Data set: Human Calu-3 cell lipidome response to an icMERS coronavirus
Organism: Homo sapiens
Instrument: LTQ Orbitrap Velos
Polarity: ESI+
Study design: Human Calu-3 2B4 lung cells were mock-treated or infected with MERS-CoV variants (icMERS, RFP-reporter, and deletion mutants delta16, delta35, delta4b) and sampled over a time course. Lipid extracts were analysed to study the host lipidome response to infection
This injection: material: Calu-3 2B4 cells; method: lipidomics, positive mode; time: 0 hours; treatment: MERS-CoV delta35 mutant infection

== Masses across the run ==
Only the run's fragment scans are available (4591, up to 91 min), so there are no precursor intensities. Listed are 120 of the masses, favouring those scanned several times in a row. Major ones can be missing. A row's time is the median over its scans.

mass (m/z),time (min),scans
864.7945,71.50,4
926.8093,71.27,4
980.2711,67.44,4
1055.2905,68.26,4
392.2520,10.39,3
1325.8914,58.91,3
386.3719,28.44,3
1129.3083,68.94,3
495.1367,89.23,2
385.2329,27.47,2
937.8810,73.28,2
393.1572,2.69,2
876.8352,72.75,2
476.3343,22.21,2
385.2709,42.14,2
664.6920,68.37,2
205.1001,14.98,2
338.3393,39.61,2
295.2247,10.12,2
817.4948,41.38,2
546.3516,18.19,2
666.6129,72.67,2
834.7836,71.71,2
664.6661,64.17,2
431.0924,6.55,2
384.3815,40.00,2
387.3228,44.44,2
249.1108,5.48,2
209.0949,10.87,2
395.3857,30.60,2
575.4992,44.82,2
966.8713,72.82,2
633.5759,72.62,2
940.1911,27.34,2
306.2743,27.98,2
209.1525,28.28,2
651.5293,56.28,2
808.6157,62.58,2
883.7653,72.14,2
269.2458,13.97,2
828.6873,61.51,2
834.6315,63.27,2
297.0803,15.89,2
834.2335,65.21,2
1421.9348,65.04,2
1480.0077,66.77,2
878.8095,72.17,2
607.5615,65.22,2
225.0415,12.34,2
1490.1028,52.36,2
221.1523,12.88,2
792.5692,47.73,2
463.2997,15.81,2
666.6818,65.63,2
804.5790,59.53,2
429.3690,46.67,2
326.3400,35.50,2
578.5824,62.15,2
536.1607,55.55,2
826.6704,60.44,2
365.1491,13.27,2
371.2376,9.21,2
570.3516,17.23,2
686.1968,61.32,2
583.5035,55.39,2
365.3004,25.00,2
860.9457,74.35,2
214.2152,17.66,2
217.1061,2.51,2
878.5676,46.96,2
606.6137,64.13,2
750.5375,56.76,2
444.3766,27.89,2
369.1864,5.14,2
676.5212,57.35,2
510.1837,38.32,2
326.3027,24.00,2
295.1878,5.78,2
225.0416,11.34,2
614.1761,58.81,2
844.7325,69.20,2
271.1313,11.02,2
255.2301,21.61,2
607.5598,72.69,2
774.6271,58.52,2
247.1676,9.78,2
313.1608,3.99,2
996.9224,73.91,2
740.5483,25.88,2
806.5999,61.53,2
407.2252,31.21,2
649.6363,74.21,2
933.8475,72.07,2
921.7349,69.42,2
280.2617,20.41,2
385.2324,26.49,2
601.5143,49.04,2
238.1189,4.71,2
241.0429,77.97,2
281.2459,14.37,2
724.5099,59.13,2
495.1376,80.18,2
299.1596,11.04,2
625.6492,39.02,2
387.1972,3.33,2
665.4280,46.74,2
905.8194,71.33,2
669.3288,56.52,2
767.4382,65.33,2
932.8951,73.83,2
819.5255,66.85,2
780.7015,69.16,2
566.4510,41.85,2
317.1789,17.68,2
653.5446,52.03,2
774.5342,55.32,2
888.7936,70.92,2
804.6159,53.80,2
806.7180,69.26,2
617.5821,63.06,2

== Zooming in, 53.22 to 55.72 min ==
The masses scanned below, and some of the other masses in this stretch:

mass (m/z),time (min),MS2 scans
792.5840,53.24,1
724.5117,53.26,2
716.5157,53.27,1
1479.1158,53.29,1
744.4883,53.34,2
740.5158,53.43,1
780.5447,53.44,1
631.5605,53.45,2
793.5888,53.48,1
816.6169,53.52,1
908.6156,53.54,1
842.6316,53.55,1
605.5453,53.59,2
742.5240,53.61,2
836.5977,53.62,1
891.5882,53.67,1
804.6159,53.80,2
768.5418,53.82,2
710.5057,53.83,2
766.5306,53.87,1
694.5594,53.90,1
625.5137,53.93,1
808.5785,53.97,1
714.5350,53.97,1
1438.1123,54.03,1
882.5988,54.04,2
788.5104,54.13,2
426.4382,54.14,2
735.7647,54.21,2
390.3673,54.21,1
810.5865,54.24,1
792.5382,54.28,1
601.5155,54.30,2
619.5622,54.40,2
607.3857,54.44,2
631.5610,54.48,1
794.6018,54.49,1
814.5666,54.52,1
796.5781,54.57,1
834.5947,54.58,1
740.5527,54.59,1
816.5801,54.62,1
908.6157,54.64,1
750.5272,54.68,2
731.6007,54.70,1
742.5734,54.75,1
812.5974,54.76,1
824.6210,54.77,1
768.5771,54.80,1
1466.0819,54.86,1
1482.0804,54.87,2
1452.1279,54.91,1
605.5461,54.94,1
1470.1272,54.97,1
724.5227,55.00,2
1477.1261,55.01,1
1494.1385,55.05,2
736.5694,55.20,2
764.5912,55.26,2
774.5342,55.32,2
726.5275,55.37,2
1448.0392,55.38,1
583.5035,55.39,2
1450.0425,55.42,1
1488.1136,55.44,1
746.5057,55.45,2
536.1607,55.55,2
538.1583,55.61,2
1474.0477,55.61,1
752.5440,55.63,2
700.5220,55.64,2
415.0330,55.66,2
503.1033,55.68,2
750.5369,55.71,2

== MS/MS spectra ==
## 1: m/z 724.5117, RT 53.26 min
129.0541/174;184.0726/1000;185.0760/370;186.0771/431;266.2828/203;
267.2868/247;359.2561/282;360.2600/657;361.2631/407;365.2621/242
Ion formula probably C41H73NO7P+. What was isolated is the M+2 isotope of that ion.

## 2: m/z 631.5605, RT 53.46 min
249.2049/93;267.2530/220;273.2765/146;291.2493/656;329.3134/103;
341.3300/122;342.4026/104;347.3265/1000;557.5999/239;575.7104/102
Ion formula probably C41H75O4+. Much of the strong signal is not assigned to this ion.

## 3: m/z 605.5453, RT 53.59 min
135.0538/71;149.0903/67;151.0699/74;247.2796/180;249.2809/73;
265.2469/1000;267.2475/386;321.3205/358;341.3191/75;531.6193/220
Ion formula probably C39H73O4+.

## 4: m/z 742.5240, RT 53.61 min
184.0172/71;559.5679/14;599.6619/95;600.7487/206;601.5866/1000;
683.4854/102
Ion formula probably C41H75NO8P+. What was isolated is the M+2 isotope of that ion.

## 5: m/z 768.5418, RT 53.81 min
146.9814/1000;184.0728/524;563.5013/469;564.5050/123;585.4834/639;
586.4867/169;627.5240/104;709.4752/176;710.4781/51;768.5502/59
Ion formula probably C41H80NNaO8P+. Class: Glycerophospholipids.
Fragment ions: m/z 768.5502 C41H80NNaO8P+ precursor; m/z 709.4752 C38H71NaO8P+ (C3H9N lost); m/z 146.9814 C2H5NaO4P+

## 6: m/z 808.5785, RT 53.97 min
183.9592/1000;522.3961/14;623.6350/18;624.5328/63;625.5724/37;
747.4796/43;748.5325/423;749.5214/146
Ion formula probably C46H83NO8P+. This scan alone may not settle the call. Much of the strong signal is not assigned to this ion.

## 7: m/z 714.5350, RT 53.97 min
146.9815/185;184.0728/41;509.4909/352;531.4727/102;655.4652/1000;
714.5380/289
Likely the lipid PC O-30:0 (C38H78NO7P, [M+Na]+).
Fragment ions: m/z 714.5380 C38H78NNaO7P+ precursor; m/z 655.4652 C35H69NaO7P+ (C3H9N lost); m/z 531.4727 C33H64NaO3+ (C5H14NO4P lost); m/z 509.4909 C33H65O3+; m/z 146.9815 C2H5NaO4P+

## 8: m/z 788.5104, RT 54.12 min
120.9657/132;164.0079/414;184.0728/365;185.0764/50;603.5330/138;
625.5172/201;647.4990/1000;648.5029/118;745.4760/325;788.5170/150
Ion formula probably C43H76NNaO8P+. Class: Glycerophospholipids.
Fragment ions: m/z 788.5170 C43H76NNaO8P+ precursor; m/z 745.4760 C41H71NaO8P+ (C2H5N lost); m/z 603.5330 C39H71O4+ (C4H5NNaO4P lost); m/z 164.0079 C2H8NNaO4P+

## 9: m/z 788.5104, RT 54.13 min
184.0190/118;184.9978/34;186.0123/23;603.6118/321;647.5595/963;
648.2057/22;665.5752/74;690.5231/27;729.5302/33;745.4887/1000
Ion formula probably C43H76NNaO8P+. This scan alone may not settle the call. Much of the strong signal is not assigned to this ion.

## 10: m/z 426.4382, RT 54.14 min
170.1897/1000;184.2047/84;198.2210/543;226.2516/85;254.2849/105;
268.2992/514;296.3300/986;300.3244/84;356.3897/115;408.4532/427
Ion formula probably C26H56N3O+.
Fragment ions: m/z 300.3244 C19H42NO+ (C7H14N2 lost); m/z 296.3300 C20H42N+ (C6H14N2O lost); m/z 268.2992 C18H38N+ (C8H18N2O lost); m/z 226.2516 C15H32N+; m/z 198.2210 C13H28N+; m/z 184.2047 C12H26N+; m/z 170.1897 C11H24N+

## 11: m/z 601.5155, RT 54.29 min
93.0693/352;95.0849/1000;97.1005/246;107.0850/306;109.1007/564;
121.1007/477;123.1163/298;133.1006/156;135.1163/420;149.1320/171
Likely formula C39H70O5 ([M+H-H2O]+, ion C39H69O4+).
Fragment ions: m/z 149.1320 C11H17+; m/z 135.1163 C10H15+; m/z 133.1006 C10H13+; m/z 123.1163 C9H15+; m/z 121.1007 C9H13+; m/z 109.1007 C8H13+; m/z 107.0850 C8H11+; m/z 97.1005 C7H13+; m/z 95.0849 C7H11+; m/z 93.0693 C7H9+

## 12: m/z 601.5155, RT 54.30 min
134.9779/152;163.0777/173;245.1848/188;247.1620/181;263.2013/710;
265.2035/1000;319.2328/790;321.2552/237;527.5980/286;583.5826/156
Ion formula probably C39H69O4+. This scan alone may not settle the call.

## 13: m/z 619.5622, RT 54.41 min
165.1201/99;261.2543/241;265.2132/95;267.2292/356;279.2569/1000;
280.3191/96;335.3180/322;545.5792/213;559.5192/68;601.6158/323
Ion formula C40H75O4+; adduct and structure open. This scan alone may not settle the call.

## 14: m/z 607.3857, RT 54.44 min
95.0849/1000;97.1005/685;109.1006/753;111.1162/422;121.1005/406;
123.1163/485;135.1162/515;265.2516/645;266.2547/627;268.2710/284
Ion formula probably C38H56O4P+. This scan alone may not settle the call.
Fragment ions: m/z 265.2516 C18H33O+; m/z 135.1162 C10H15+; m/z 123.1163 C9H15+; m/z 121.1005 C9H13+; m/z 111.1162 C8H15+; m/z 109.1006 C8H13+; m/z 97.1005 C7H13+; m/z 95.0849 C7H11+
Candidates for C38H55O4P [M+H]+, with the chance of each: 10% CC(C)(C)c1ccc(OP(=O)(Oc2ccc(C(C)(C)C)cc2C(C)(C)C)Oc2ccc(C(C)(C)C)cc2C(C)(C)C)cc1 (in silico); 90% not listed

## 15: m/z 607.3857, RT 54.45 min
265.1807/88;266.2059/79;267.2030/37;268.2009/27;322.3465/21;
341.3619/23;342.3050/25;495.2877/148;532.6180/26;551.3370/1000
Ion formula probably C38H56O4P+. This scan alone may not settle the call. Much of the strong signal is not assigned to this ion.

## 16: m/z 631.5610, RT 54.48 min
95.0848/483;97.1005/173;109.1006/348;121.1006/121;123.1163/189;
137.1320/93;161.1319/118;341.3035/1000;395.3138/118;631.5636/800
Likely formula C41H76O5 ([M+H-H2O]+, ion C41H75O4+). Class: Glycerolipids.
Fragment ions: m/z 631.5636 C41H75O4+ precursor; m/z 395.3138 C24H43O4+; m/z 341.3035 C21H41O3+; m/z 161.1319 C12H17+; m/z 137.1320 C10H17+; m/z 123.1163 C9H15+; m/z 121.1006 C9H13+; m/z 109.1006 C8H13+; m/z 97.1005 C7H13+; m/z 95.0848 C7H11+

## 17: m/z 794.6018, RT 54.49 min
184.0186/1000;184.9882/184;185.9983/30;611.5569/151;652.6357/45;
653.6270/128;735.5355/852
Ion formula probably C46H85NO7P+. This scan alone may not settle the call.

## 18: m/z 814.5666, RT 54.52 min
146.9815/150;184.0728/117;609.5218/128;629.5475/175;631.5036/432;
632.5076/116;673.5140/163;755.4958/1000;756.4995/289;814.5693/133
Likely the lipid PC O-38:6 (C46H82NO7P, [M+Na]+).
Fragment ions: m/z 814.5693 C46H82NNaO7P+ precursor; m/z 755.4958 C43H73NaO7P+ (C3H9N lost); m/z 146.9815 C2H5NaO4P+

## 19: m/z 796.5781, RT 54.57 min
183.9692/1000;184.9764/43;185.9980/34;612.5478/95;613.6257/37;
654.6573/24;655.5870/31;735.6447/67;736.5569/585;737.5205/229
Ion formula probably C45H83NO8P+. This scan alone may not settle the call. Much of the strong signal is not assigned to this ion.

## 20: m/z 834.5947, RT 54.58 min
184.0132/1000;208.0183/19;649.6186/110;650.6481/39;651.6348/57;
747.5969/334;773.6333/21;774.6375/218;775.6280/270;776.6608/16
Ion formula probably C48H85NO8P+.

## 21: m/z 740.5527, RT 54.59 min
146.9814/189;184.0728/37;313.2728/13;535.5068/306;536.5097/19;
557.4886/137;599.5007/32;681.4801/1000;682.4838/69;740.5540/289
Tentatively the lipid PC O-32:1 (C40H80NO7P, [M+Na]+).
Fragment ions: m/z 740.5540 C40H80NNaO7P+ precursor; m/z 681.4801 C37H71NaO7P+ (C3H9N lost); m/z 535.5068 C35H67O3+; m/z 146.9814 C2H5NaO4P+

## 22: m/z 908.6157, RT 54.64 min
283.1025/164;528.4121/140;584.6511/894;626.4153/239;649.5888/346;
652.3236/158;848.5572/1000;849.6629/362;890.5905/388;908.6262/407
Ion formula probably C47H91NO13P+.

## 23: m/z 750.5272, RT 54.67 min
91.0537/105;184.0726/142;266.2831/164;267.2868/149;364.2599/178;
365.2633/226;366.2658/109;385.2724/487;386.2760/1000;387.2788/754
Low-mass fragments fit 91.0537 C7H7+. No formula scored well. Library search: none.

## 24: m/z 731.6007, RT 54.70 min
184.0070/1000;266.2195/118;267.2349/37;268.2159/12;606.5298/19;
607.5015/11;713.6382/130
Ion formula C41H84N2O6P+; adduct and structure open.

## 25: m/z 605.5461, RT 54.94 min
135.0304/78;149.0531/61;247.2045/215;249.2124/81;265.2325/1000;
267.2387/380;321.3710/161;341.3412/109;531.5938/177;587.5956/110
Ion formula C39H73O4+; adduct and structure open. This scan alone may not settle the call.

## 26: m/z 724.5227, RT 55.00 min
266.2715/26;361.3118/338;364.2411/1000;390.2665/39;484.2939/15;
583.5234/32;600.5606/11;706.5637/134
Ion formula probably C41H75NO7P+. This scan alone may not settle the call.

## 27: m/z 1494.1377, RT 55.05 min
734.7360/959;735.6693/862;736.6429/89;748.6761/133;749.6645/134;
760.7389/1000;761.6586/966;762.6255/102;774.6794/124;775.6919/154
Ion formula probably C80H164N2NaO16P2+. Another ion of the same compound would help confirm this. Much of the strong signal is not assigned to this ion.

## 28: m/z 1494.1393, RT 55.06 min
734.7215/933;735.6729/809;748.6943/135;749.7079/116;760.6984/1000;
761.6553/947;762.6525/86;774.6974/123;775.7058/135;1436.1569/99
Ion formula probably C80H164N2NaO16P2+. Another ion of the same compound would help confirm this. Much of the strong signal is not assigned to this ion.

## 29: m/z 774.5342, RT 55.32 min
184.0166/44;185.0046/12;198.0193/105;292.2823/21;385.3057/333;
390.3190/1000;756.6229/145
Ion formula probably C45H77NO7P+. This scan alone may not settle the call.

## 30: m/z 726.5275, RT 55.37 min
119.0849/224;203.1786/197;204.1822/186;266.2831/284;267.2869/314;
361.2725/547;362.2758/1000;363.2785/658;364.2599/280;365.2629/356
Ion formula probably C41H75NO7P+. What was isolated is the M+2 isotope of that ion.

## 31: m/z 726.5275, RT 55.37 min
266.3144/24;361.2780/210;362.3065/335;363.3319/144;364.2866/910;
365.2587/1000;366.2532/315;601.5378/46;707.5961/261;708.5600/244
Ion formula probably C41H75NO7P+. What was isolated is the M+2 isotope of that ion.

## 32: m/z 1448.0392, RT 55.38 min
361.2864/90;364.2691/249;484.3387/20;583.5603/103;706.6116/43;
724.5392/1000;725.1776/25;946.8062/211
Ion formula probably C82H149N2O14P2+. Another ion of the same compound would help confirm this. Much of the strong signal is not assigned to this ion.

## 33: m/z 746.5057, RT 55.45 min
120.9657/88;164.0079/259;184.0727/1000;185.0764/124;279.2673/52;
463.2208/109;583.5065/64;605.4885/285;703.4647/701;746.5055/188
Ion formula probably C41H74NNaO7P+. Class: Glycerophospholipids.
Fragment ions: m/z 746.5055 C41H74NNaO7P+ precursor; m/z 703.4647 C39H69NaO7P+ (C2H5N lost); m/z 463.2208 C23H37NaO6P+; m/z 279.2673 C19H35O+; m/z 164.0079 C2H8NNaO4P+

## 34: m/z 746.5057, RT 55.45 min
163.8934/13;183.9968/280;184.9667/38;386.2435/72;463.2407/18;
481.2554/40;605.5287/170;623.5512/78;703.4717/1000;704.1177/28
Ion formula probably C41H74NNaO7P+.

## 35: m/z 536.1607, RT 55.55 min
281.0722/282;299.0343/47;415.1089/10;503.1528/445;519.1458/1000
Likely siloxane background ion. This scan alone may not settle the call.

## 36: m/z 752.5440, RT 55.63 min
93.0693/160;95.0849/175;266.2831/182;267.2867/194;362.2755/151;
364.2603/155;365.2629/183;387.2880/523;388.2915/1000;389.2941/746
Low-mass fragments fit 95.0849 C7H11+, 93.0693 C7H9+. No formula scored well. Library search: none.

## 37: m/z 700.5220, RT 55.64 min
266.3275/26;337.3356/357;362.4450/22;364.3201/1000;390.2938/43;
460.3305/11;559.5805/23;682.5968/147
Ion formula probably C39H75NO7P+. Class: Glycerophospholipids. This scan alone may not settle the call.
Fragment ions: m/z 364.3201 C23H42NO2+

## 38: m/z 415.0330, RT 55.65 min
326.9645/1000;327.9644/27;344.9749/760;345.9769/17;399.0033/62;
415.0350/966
Likely inorganic or metal-containing ion.

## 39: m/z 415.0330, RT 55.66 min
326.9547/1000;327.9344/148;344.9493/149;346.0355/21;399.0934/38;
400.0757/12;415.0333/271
Likely inorganic or metal-containing ion.

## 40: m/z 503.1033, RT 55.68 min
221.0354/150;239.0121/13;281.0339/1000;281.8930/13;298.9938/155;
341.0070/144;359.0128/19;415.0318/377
Likely siloxane background ion. This scan alone may not settle the call.

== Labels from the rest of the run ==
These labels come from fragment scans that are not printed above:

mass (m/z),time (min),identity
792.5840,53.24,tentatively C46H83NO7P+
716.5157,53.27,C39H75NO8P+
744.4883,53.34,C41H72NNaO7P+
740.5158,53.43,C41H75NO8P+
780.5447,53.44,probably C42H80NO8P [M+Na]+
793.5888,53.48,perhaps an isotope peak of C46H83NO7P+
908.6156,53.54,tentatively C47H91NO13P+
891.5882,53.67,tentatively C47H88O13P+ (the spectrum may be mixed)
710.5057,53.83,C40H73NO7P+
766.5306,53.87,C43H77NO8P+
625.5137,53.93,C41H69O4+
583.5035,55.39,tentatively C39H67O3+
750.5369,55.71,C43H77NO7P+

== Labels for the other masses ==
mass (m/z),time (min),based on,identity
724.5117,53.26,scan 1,perhaps an isotope peak of C41H73NO7P+
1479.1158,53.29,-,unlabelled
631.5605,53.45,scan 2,tentatively C41H75O4+ (the spectrum may be mixed)
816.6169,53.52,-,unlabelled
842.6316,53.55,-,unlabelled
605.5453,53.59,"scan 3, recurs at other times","tentatively C39H73O4+ (perhaps background, or a peak's tail)"
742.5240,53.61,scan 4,perhaps an isotope peak of C41H75NO8P+
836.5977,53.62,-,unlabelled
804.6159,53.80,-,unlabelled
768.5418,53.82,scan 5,tentatively C41H80NNaO8P+
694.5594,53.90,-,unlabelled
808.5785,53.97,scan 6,tentatively C46H83NO8P+ (the spectrum may be mixed)
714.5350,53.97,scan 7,"likely PC O-30:0, C38H78NO7P [M+Na]+"
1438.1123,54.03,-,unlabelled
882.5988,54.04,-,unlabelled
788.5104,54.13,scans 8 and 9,tentatively C43H76NNaO8P+
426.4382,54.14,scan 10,tentatively C26H56N3O+
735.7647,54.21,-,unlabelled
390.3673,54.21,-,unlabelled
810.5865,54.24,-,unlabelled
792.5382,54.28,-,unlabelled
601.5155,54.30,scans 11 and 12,probably C39H70O5 [M+H-H2O]+
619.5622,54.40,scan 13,probably C40H75O4+
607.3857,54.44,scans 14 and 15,tentatively C38H56O4P+
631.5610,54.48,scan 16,probably C41H76O5 [M+H-H2O]+
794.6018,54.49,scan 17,tentatively C46H85NO7P+
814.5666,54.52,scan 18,"likely PC O-38:6, C46H82NO7P [M+Na]+"
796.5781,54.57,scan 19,tentatively C45H83NO8P+ (the spectrum may be mixed)
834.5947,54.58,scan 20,tentatively C48H85NO8P+
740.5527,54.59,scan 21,"tentatively PC O-32:1, C40H80NO7P [M+Na]+"
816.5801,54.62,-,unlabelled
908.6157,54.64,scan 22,tentatively C47H91NO13P+
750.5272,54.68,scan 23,unlabelled
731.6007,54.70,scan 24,probably C41H84N2O6P+
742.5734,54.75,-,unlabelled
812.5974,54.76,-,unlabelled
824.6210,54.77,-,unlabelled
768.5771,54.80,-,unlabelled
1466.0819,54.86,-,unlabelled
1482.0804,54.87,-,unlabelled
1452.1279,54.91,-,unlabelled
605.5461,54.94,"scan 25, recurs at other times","probably C39H73O4+ (perhaps background, or a peak's tail)"
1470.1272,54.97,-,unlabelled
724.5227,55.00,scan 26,tentatively C41H75NO7P+
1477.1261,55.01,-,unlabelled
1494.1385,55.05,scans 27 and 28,tentatively C80H164N2NaO16P2+ (the spectrum may be mixed)
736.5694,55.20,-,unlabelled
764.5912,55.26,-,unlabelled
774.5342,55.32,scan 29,tentatively C45H77NO7P+
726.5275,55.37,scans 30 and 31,perhaps an isotope peak of C41H75NO7P+
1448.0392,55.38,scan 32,tentatively C82H149N2O14P2+ (the spectrum may be mixed)
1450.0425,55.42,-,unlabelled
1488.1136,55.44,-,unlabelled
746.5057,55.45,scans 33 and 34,tentatively C41H74NNaO7P+
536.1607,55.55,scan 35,probably a siloxane background ion
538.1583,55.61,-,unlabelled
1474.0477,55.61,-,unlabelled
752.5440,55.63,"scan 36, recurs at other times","unlabelled (perhaps background, or a peak's tail)"
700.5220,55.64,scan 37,tentatively C39H75NO7P+
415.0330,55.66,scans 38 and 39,probably an inorganic or metal-containing ion
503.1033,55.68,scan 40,probably a siloxane background ion